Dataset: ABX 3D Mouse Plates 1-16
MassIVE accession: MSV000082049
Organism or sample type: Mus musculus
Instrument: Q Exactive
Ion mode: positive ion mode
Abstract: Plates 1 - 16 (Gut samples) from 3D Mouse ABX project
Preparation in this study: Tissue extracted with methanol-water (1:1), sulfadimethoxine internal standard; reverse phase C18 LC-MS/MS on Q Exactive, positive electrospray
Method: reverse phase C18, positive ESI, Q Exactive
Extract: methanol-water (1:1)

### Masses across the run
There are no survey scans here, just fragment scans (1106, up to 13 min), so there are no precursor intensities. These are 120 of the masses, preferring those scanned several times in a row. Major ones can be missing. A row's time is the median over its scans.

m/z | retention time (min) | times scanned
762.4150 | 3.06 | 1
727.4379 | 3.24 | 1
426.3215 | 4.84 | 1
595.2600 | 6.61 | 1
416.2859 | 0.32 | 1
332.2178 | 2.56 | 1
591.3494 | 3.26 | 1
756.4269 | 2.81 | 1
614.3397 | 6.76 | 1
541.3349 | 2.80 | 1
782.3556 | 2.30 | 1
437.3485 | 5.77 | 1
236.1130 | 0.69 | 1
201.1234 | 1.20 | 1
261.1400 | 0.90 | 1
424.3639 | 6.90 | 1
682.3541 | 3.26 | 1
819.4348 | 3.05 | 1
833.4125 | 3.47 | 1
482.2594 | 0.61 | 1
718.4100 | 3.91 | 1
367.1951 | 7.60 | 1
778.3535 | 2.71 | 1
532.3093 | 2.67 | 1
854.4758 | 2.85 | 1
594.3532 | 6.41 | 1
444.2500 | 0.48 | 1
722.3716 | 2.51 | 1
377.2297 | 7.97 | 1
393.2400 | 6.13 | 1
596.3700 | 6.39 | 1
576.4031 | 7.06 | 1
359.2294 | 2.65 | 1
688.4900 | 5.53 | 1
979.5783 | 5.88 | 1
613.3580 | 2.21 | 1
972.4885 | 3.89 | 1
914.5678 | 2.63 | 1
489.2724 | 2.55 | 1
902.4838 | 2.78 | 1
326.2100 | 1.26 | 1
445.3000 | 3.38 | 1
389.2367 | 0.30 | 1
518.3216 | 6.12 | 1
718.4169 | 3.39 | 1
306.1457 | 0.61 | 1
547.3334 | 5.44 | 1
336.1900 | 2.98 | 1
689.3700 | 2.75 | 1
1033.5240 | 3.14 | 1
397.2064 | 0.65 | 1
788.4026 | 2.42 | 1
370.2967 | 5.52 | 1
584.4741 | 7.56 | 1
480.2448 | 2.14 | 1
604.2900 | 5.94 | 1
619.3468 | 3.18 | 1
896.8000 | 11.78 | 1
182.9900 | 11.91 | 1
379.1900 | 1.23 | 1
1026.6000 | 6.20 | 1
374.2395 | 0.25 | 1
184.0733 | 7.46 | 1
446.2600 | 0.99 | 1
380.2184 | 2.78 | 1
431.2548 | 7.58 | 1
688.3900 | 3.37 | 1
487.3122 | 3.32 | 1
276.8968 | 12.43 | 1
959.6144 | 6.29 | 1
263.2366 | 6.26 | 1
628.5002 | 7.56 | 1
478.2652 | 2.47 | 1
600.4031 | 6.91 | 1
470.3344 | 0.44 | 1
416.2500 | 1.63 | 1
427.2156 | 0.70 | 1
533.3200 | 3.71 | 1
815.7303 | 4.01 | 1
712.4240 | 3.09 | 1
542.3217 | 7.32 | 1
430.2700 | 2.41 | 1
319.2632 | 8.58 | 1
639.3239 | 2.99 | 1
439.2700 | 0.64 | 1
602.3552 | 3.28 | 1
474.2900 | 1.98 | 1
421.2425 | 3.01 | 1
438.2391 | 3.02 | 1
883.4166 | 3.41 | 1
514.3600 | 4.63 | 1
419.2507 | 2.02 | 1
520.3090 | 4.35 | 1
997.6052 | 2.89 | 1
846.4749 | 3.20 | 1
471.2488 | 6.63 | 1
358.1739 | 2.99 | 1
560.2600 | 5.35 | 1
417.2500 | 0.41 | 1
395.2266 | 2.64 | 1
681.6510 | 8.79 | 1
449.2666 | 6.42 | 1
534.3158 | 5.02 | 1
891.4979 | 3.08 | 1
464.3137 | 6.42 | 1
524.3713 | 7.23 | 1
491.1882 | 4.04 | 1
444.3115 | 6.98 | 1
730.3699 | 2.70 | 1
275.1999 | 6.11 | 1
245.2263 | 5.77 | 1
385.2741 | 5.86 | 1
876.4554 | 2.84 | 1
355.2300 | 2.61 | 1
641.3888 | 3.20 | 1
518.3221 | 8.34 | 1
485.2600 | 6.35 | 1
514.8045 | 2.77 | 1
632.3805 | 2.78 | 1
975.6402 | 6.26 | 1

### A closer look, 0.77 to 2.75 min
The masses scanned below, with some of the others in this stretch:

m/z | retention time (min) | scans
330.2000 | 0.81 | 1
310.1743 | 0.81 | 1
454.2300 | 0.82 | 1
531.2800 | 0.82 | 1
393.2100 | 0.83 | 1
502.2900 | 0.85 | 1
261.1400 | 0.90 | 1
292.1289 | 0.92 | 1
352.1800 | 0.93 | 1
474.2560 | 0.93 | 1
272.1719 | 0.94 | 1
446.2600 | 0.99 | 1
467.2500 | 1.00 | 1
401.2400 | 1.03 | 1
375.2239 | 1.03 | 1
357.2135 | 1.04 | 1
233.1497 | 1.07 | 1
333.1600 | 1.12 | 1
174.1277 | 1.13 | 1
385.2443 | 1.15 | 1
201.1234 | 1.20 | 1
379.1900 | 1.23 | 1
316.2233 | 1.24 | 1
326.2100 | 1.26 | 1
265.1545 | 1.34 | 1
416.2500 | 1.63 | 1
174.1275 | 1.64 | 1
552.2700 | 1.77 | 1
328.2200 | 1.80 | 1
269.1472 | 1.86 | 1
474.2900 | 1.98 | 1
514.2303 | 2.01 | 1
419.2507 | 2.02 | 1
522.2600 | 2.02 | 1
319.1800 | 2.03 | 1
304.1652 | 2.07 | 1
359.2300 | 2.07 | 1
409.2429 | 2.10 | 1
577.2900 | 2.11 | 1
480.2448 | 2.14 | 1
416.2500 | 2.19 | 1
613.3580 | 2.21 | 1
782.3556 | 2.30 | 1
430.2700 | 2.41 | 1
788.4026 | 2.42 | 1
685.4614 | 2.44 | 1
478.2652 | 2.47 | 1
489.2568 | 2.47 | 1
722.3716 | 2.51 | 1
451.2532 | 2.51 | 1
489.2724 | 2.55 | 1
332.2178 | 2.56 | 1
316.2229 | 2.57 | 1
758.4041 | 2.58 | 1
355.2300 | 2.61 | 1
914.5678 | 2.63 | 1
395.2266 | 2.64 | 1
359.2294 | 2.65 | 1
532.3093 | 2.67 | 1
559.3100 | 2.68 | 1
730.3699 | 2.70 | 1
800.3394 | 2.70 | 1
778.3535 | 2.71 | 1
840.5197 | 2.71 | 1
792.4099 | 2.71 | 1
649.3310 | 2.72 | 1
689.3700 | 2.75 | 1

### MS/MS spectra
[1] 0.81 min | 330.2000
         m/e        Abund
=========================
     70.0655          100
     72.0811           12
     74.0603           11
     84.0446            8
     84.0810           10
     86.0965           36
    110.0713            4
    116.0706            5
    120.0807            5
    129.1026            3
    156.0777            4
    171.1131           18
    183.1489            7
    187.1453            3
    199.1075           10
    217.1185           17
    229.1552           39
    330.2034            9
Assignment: C15H28N3O5+; most likely C15H27N3O5 as [M+H]+. No structure assigned. (p = 0.70).
Peak formulas, by exact mass:
  70.0655: C4H8N+
  72.0811: C4H10N+
  74.0603: C3H8NO+
  84.0446: C4H6NO+
  84.0810: C5H10N+
  86.0965: C5H12N+
  110.0713: C5H8N3+
  116.0706: C5H10NO2+
  120.0807: C8H10N+
  171.1131: C8H15N2O2+
  183.1489: C10H19N2O+
  199.1075: C9H15N2O3+
  217.1185: C9H17N2O4+
  229.1552: C11H21N2O3+
  330.2034: precursor

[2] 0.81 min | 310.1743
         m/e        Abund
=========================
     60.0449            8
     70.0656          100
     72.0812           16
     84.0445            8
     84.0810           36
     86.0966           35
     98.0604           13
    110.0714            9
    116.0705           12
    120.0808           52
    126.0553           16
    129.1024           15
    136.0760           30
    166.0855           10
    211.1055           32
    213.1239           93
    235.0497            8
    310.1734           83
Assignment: Best ion formula, uncertain: C13H25N3NaO4+. (p = 0.75).
Peak formulas, by exact mass:
  60.0449: C2H6NO+
  70.0656: C4H8N+
  72.0812: C4H10N+
  84.0445: C4H6NO+
  84.0810: C5H10N+
  86.0966: C5H12N+
  98.0604: C5H8NO+
  110.0714: C5H8N3+
  116.0705: C5H10NO2+
  120.0808: C8H10N+
  126.0553: C6H8NO2+
  136.0760: C8H10NO+
  166.0855: C9H12NO2+
  211.1055: C8H16N2NaO3+ loss of C5H9NO
  213.1239: C10H17N2O3+ loss of C3H8NNaO
  310.1734: precursor

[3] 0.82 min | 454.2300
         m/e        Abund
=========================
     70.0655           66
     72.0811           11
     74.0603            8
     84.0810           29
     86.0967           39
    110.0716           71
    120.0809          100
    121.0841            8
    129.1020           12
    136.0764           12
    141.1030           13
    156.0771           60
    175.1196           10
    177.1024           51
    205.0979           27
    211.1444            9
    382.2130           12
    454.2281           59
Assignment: Best ion formula, uncertain: C20H32N5O7+. This ion alone may not settle the call. (p = 0.74).
Peak formulas, by exact mass:
  70.0655: C4H8N+
  72.0811: C4H10N+
  74.0603: C3H8NO+
  84.0810: C5H10N+
  86.0967: C5H12N+
  110.0716: C5H8N3+
  120.0809: C8H10N+
  136.0764: C8H10NO+
  141.1030: C7H13N2O+
  156.0771: C6H10N3O2+
  175.1196: C6H15N4O2+
  177.1024: C10H13N2O+
  205.0979: C11H13N2O2+
  211.1444: C11H19N2O2+
  454.2281: precursor

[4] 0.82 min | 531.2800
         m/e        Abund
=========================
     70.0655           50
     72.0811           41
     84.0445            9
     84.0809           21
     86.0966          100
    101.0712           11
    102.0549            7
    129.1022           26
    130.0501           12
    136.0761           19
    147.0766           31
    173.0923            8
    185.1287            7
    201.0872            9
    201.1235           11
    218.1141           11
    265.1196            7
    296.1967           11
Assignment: Fragments with one fitting formula: 173.0923 C7H13N2O3+, 147.0766 C5H11N2O3+, 136.0761 C8H10NO+, 130.0501 C5H8NO3+, 102.0549 C4H8NO2+, 101.0712 C4H9N2O+, 86.0966 C5H12N+, 84.0809 C5H10N+, 84.0445 C4H6NO+, 72.0811 C4H10N+, 70.0655 C4H8N+.

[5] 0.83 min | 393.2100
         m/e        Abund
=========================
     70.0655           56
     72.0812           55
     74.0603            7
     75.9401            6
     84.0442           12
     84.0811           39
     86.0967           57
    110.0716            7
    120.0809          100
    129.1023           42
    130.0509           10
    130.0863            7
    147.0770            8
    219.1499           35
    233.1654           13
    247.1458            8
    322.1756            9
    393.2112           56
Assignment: C17H30N4NaO5+; most likely C17H30N4O5 as [M+Na]+. No structure assigned. This ion alone may not settle the call. (p = 0.76).
Peak formulas, by exact mass:
  70.0655: C4H8N+
  72.0812: C4H10N+
  74.0603: C3H8NO+
  84.0442: C4H6NO+
  84.0811: C5H10N+
  86.0967: C5H12N+
  110.0716: C5H8N3+
  120.0809: C8H10N+
  130.0509: C5H8NO3+
  130.0863: C6H12NO2+
  147.0770: C5H11N2O3+
  219.1499: C13H19N2O+
  233.1654: C14H21N2O+
  393.2112: precursor

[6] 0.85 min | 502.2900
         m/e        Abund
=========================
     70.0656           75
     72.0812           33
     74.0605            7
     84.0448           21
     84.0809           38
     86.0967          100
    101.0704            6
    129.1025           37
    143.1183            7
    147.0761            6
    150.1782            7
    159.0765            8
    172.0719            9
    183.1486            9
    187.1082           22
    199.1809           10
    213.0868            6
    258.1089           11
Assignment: Fragments with one fitting formula: 172.0719 C6H10N3O3+, 159.0765 C6H11N2O3+, 147.0761 C5H11N2O3+, 143.1183 C7H15N2O+, 101.0704 C4H9N2O+, 86.0967 C5H12N+, 84.0809 C5H10N+, 84.0448 C4H6NO+, 74.0605 C3H8NO+, 72.0812 C4H10N+, 70.0656 C4H8N+.

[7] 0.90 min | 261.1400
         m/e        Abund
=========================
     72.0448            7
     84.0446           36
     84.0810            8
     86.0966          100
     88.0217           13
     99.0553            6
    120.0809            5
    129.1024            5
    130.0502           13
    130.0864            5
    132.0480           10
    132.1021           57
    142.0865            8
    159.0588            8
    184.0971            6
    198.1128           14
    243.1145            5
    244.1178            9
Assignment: Fragments with one fitting formula: 142.0865 C7H12NO2+, 132.1021 C6H14NO2+, 130.0864 C6H12NO2+, 86.0966 C5H12N+, 84.0810 C5H10N+, 84.0446 C4H6NO+, 72.0448 C3H6NO+.

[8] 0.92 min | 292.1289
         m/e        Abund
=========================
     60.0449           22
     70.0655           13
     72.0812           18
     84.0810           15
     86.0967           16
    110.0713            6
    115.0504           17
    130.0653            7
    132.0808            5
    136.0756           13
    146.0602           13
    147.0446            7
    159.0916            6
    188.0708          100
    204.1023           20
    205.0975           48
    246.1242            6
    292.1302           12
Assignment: Likely NC(CO)C(=O)NC(Cc1c[nH]c2ccccc12)C(=O)O or a close isomer (C14H17N3O4, [M+H]+). (p = 0.72). Class: Carboxylic acids and derivatives.
Peak formulas, by exact mass:
  60.0449: C2H6NO+
  70.0655: C4H8N+
  72.0812: C4H10N+
  84.0810: C5H10N+
  86.0967: C5H12N+
  110.0713: C5H8N3+
  115.0504: C4H7N2O2+
  130.0653: C9H8N+
  132.0808: C9H10N+
  136.0756: C8H10NO+
  146.0602: C9H8NO+
  147.0446: C9H7O2+
  159.0916: C10H11N2+
  188.0708: C11H10NO2+
  204.1023: C12H14NO2+ loss of C2H4N2O2
  205.0975: C11H13N2O2+ loss of C3H5NO2
  246.1242: C13H16N3O2+ loss of CH2O2
  292.1302: precursor

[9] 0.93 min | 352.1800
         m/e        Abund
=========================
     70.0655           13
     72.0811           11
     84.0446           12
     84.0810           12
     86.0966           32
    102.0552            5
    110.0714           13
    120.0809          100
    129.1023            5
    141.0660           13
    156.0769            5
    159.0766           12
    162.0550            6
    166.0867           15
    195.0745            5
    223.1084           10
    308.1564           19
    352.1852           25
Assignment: Fragments with one fitting formula: 141.0660 C6H9N2O2+, 120.0809 C8H10N+, 110.0714 C5H8N3+, 86.0966 C5H12N+, 84.0810 C5H10N+, 84.0446 C4H6NO+, 72.0811 C4H10N+, 70.0655 C4H8N+.

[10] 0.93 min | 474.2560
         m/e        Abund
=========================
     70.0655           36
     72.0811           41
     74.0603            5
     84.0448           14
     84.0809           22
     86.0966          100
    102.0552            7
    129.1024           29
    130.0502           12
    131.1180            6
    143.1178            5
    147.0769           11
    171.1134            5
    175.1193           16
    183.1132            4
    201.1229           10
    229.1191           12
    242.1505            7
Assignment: C20H36N5O8+; most likely C20H35N5O8 as [M+H]+. No structure assigned. (p = 0.75).
Peak formulas, by exact mass:
  70.0655: C4H8N+
  72.0811: C4H10N+
  74.0603: C3H8NO+
  84.0448: C4H6NO+
  84.0809: C5H10N+
  86.0966: C5H12N+
  102.0552: C4H8NO2+
  130.0502: C5H8NO3+
  131.1180: C6H15N2O+
  143.1178: C7H15N2O+
  147.0769: C5H11N2O3+
  171.1134: C8H15N2O2+
  175.1193: C6H15N4O2+
  183.1132: C9H15N2O2+
  201.1229: C9H17N2O3+
  229.1191: C10H17N2O4+
  242.1505: C11H20N3O3+

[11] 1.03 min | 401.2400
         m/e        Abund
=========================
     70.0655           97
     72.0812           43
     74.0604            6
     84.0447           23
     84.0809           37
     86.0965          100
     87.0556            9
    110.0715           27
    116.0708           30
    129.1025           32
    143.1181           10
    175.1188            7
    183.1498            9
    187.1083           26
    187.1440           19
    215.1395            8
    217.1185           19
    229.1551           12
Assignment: C18H33N4O6+; most likely C18H32N4O6 as [M+H]+. No structure assigned. (p = 0.74).
Peak formulas, by exact mass:
  70.0655: C4H8N+
  72.0812: C4H10N+
  74.0604: C3H8NO+
  84.0447: C4H6NO+
  84.0809: C5H10N+
  86.0965: C5H12N+
  87.0556: C3H7N2O+
  110.0715: C5H8N3+
  116.0708: C5H10NO2+
  143.1181: C7H15N2O+
  175.1188: C6H15N4O2+
  183.1498: C10H19N2O+
  187.1083: C8H15N2O3+
  187.1440: C9H19N2O2+
  215.1395: C10H19N2O3+
  217.1185: C9H17N2O4+
  229.1551: C11H21N2O3+

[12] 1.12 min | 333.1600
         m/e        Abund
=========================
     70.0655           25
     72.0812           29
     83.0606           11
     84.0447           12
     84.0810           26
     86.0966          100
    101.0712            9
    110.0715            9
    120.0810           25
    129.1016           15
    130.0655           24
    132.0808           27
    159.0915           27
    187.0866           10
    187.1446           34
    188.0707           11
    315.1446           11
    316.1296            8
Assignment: Level 4: C21H20N2O2 | [M+H]+.
Peak formulas, by exact mass:
  70.0655: C4H8N+
  72.0812: C4H10N+
  83.0606: C4H7N2+
  84.0447: C4H6NO+
  84.0810: C5H10N+
  86.0966: C5H12N+
  101.0712: C4H9N2O+
  120.0810: C8H10N+
  130.0655: C9H8N+
  132.0808: C9H10N+
  159.0915: C10H11N2+
  187.0866: C11H11N2O+
  188.0707: C11H10NO2+

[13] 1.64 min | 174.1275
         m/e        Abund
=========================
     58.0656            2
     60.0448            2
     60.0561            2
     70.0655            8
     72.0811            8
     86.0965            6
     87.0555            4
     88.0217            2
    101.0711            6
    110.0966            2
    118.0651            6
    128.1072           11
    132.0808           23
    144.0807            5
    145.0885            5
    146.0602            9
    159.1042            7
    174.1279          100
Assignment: C12H16N+; most likely C12H15N as [M+H]+. No structure assigned. (p = 0.92).
Peak formulas, by exact mass:
  58.0656: C3H8N+
  70.0655: C4H8N+
  72.0811: C4H10N+
  86.0965: C5H12N+ loss of C7H4
  110.0966: C7H12N+ loss of C5H4
  118.0651: C8H8N+ loss of C4H8
  132.0808: C9H10N+ loss of C3H6
  144.0807: C10H10N+ loss of C2H6
  145.0885: C10H11N+•
  159.1042: C11H13N+•
  174.1279: precursor
Candidates for C12H15N [M+H]+, with the chance of each:
  2,2,4-Trimethyl-1,2-dihydroquinoline, CC1=CC(C)(C)Nc2ccccc21: 38%
  not listed: 62%

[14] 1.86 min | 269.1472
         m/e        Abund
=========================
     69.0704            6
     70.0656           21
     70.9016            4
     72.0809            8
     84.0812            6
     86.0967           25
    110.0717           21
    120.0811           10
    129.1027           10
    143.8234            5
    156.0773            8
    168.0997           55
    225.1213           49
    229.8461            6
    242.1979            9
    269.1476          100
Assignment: C11H22N2NaO4+; most likely C11H22N2O4 as [M+Na]+. No structure assigned. (p = 0.93).
Peak formulas, by exact mass:
  69.0704: C5H9+
  70.0656: C4H8N+
  72.0809: C4H10N+
  84.0812: C5H10N+
  86.0967: C5H12N+
  120.0811: C8H10N+
  168.0997: C7H15NNaO2+
  225.1213: C9H18N2NaO3+ loss of C2H4O
  269.1476: precursor

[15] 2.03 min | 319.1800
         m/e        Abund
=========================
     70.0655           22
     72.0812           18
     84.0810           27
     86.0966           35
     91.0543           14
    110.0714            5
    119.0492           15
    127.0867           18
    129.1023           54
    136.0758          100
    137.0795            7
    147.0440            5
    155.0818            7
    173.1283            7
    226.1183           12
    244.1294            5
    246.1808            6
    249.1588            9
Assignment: Fragments with one fitting formula: 155.0818 C7H11N2O2+, 136.0758 C8H10NO+, 127.0867 C6H11N2O+, 110.0714 C5H8N3+, 91.0543 C7H7+, 86.0966 C5H12N+, 84.0810 C5H10N+, 72.0812 C4H10N+, 70.0655 C4H8N+. Ranked ion formulas (unconfirmed): C21H23N2O+, score 0.43; C13H27N4O3S+, score 0.29.

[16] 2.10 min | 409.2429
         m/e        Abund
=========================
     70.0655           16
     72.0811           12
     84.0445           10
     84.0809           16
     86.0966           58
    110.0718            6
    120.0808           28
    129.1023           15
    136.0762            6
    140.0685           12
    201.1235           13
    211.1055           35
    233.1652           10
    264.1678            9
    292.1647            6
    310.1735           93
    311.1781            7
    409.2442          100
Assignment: C18H34N4NaO5+; most likely C18H34N4O5 as [M+Na]+. No structure assigned. This ion alone may not settle the call. (p = 0.92).
Peak formulas, by exact mass:
  70.0655: C4H8N+
  72.0811: C4H10N+
  84.0445: C4H6NO+
  84.0809: C5H10N+
  86.0966: C5H12N+
  110.0718: C5H8N3+
  120.0808: C8H10N+
  136.0762: C8H10NO+
  140.0685: C5H11NNaO2+
  201.1235: C9H17N2O3+
  211.1055: C8H16N2NaO3+
  233.1652: C14H21N2O+
  264.1678: C12H23N3NaO2+
  310.1735: C13H25N3NaO4+ loss of C5H9NO
  409.2442: precursor

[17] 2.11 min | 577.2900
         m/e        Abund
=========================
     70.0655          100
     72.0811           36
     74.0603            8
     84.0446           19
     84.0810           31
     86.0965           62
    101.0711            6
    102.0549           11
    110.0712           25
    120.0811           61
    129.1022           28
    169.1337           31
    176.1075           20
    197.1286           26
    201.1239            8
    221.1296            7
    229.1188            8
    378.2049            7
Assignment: Fragments with one fitting formula: 169.1337 C9H17N2O+, 120.0811 C8H10N+, 110.0712 C5H8N3+, 102.0549 C4H8NO2+, 101.0711 C4H9N2O+, 86.0965 C5H12N+, 84.0810 C5H10N+, 84.0446 C4H6NO+, 74.0603 C3H8NO+, 72.0811 C4H10N+, 70.0655 C4H8N+.

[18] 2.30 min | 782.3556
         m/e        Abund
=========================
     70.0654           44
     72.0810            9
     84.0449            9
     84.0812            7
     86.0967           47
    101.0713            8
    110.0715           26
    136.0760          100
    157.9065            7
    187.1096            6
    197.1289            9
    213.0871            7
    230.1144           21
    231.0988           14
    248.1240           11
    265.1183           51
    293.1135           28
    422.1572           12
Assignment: Best ion formula, uncertain: C34H52N7O14+. (p = 0.66).
Peak formulas, by exact mass:
  70.0654: C4H8N+
  72.0810: C4H10N+
  84.0449: C4H6NO+
  84.0812: C5H10N+
  86.0967: C5H12N+
  101.0713: C4H9N2O+
  110.0715: C5H8N3+
  136.0760: C8H10NO+
  197.1289: C10H17N2O2+
  213.0871: C9H13N2O4+
  248.1240: C9H18N3O5+
  265.1183: C13H17N2O4+
  293.1135: C14H17N2O5+

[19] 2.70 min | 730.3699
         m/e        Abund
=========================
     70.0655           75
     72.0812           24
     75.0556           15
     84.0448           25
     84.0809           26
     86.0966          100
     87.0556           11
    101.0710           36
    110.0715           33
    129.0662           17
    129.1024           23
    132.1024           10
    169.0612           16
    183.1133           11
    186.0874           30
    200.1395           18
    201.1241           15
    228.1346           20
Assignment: Fragments with one fitting formula: 169.0612 C7H9N2O3+, 132.1024 C6H14NO2+, 129.0662 C5H9N2O2+, 110.0715 C5H8N3+, 101.0710 C4H9N2O+, 87.0556 C3H7N2O+, 86.0966 C5H12N+, 84.0809 C5H10N+, 84.0448 C4H6NO+, 75.0556 C2H7N2O+, 72.0812 C4H10N+, 70.0655 C4H8N+. Ranked ion formulas (unconfirmed): C41H52N3O9+, score 0.08.

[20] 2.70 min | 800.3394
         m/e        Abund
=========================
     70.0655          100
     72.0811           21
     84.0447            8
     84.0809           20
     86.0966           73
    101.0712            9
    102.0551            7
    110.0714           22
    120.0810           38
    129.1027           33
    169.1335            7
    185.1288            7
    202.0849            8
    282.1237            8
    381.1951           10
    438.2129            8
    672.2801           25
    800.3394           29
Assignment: Fragments with one fitting formula: 120.0810 C8H10N+, 110.0714 C5H8N3+, 102.0551 C4H8NO2+, 101.0712 C4H9N2O+, 86.0966 C5H12N+, 84.0809 C5H10N+, 84.0447 C4H6NO+, 72.0811 C4H10N+, 70.0655 C4H8N+.

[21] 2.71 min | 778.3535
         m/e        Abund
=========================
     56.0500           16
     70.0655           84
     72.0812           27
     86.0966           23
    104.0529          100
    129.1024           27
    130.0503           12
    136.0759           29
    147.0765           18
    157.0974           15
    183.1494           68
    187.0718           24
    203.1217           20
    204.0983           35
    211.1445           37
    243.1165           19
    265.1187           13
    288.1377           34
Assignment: Fragments with one fitting formula: 157.0974 C7H13N2O2+, 147.0765 C5H11N2O3+, 136.0759 C8H10NO+, 130.0503 C5H8NO3+, 86.0966 C5H12N+, 72.0812 C4H10N+, 70.0655 C4H8N+, 56.0500 C3H6N+.

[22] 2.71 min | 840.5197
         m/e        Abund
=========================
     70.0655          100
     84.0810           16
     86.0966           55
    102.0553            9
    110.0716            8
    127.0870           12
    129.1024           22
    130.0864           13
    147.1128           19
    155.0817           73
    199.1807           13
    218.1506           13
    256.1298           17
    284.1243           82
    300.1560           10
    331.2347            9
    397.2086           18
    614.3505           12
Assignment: C39H70N9O11+; most likely C39H69N9O11 as [M+H]+. No structure assigned. (p = 0.75).
Peak formulas, by exact mass:
  70.0655: C4H8N+
  84.0810: C5H10N+
  86.0966: C5H12N+
  102.0553: C4H8NO2+
  110.0716: C5H8N3+
  127.0870: C6H11N2O+
  130.0864: C6H12NO2+
  147.1128: C6H15N2O2+
  155.0817: C7H11N2O2+
  199.1807: C11H23N2O+
  218.1506: C9H20N3O3+
  284.1243: C12H18N3O5+
  614.3505: C27H48N7O9+

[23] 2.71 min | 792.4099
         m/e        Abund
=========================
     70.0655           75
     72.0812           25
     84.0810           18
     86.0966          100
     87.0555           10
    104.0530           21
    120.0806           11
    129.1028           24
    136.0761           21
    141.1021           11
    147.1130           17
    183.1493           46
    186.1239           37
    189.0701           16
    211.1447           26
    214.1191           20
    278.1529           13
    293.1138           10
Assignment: Best ion formula, uncertain: C33H62N9O9S2+. (p = 0.71).
Peak formulas, by exact mass:
  70.0655: C4H8N+
  72.0812: C4H10N+
  84.0810: C5H10N+
  86.0966: C5H12N+
  87.0555: C3H7N2O+
  104.0530: C4H10NS+
  120.0806: C8H10N+
  136.0761: C8H10NO+
  141.1021: C7H13N2O+
  147.1130: C6H15N2O2+
  183.1493: C10H19N2O+
  186.1239: C8H16N3O2+

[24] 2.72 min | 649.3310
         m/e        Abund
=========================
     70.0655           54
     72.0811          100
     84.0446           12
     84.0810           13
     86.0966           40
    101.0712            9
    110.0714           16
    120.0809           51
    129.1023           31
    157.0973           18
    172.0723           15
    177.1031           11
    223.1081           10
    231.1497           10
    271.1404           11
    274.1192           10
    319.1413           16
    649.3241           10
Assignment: C29H45N8O9+; most likely C29H44N8O9 as [M+H]+. No structure assigned. (p = 0.84).
Peak formulas, by exact mass:
  70.0655: C4H8N+
  72.0811: C4H10N+
  84.0446: C4H6NO+
  84.0810: C5H10N+
  86.0966: C5H12N+
  101.0712: C4H9N2O+
  110.0714: C5H8N3+
  120.0809: C8H10N+
  157.0973: C7H13N2O2+
  172.0723: C6H10N3O3+
  177.1031: C10H13N2O+
  223.1081: C11H15N2O3+
  231.1497: C14H19N2O+
  271.1404: C11H19N4O4+
  274.1192: C14H16N3O3+
  649.3241: precursor

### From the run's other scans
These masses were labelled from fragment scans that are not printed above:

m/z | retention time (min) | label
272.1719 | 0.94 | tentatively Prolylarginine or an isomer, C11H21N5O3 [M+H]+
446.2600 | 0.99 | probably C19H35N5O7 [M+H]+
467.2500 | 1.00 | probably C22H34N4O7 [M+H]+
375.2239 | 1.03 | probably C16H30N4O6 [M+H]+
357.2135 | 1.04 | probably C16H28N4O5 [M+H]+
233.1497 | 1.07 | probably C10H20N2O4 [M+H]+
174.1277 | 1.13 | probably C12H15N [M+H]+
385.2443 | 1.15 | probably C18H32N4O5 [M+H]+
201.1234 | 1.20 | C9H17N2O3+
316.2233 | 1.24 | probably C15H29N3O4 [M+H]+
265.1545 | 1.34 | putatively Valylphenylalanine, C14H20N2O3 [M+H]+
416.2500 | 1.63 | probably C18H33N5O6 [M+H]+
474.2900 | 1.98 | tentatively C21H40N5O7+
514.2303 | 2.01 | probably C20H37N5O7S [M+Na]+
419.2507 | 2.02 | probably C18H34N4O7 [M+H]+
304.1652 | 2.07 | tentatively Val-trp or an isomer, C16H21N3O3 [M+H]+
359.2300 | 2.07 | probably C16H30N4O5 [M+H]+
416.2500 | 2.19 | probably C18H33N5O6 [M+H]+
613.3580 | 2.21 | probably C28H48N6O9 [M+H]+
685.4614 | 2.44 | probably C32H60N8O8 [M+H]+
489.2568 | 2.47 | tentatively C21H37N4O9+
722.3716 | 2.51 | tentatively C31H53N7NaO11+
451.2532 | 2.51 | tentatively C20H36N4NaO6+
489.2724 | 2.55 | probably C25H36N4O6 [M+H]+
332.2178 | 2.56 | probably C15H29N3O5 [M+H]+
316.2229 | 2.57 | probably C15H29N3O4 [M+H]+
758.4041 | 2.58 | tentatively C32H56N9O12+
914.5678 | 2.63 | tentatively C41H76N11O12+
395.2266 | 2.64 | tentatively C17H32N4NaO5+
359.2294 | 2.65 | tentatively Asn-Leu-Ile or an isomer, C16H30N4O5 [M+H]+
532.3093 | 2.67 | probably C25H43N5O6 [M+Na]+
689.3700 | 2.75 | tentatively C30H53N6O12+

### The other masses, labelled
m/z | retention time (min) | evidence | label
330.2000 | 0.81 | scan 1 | probably C15H27N3O5 [M+H]+
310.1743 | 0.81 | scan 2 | tentatively C13H25N3NaO4+
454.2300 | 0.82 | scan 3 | tentatively C20H32N5O7+
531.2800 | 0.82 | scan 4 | unlabelled
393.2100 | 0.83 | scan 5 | probably C17H30N4O5 [M+Na]+
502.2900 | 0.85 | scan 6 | unlabelled
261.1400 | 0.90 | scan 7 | unlabelled
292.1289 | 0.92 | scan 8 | likely NC(CO)C(=O)NC(Cc1c[nH]c2ccccc12)C(=O)O or an isomer, C14H17N3O4 [M+H]+
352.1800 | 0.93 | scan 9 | unlabelled
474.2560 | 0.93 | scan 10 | probably C20H35N5O8 [M+H]+
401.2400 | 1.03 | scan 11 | probably C18H32N4O6 [M+H]+
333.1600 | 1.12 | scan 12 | probably C21H20N2O2 [M+H]+
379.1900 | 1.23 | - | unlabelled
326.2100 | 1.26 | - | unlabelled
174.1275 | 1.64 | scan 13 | probably C12H15N [M+H]+
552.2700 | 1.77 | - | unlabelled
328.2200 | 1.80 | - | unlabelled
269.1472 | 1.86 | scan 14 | probably C11H22N2O4 [M+Na]+
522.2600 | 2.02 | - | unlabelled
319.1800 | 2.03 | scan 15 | unlabelled
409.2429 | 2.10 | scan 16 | probably C18H34N4O5 [M+Na]+
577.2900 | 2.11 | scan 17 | unlabelled
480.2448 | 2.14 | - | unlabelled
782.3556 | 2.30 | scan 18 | tentatively C34H52N7O14+
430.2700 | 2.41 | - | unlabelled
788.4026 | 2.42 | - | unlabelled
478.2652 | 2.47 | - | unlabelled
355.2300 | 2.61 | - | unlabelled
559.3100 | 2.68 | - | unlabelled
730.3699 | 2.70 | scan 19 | unlabelled
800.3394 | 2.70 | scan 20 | unlabelled
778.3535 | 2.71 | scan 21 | unlabelled
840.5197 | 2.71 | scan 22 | probably C39H69N9O11 [M+H]+
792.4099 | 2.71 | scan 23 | tentatively C33H62N9O9S2+
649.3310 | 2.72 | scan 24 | probably C29H44N8O9 [M+H]+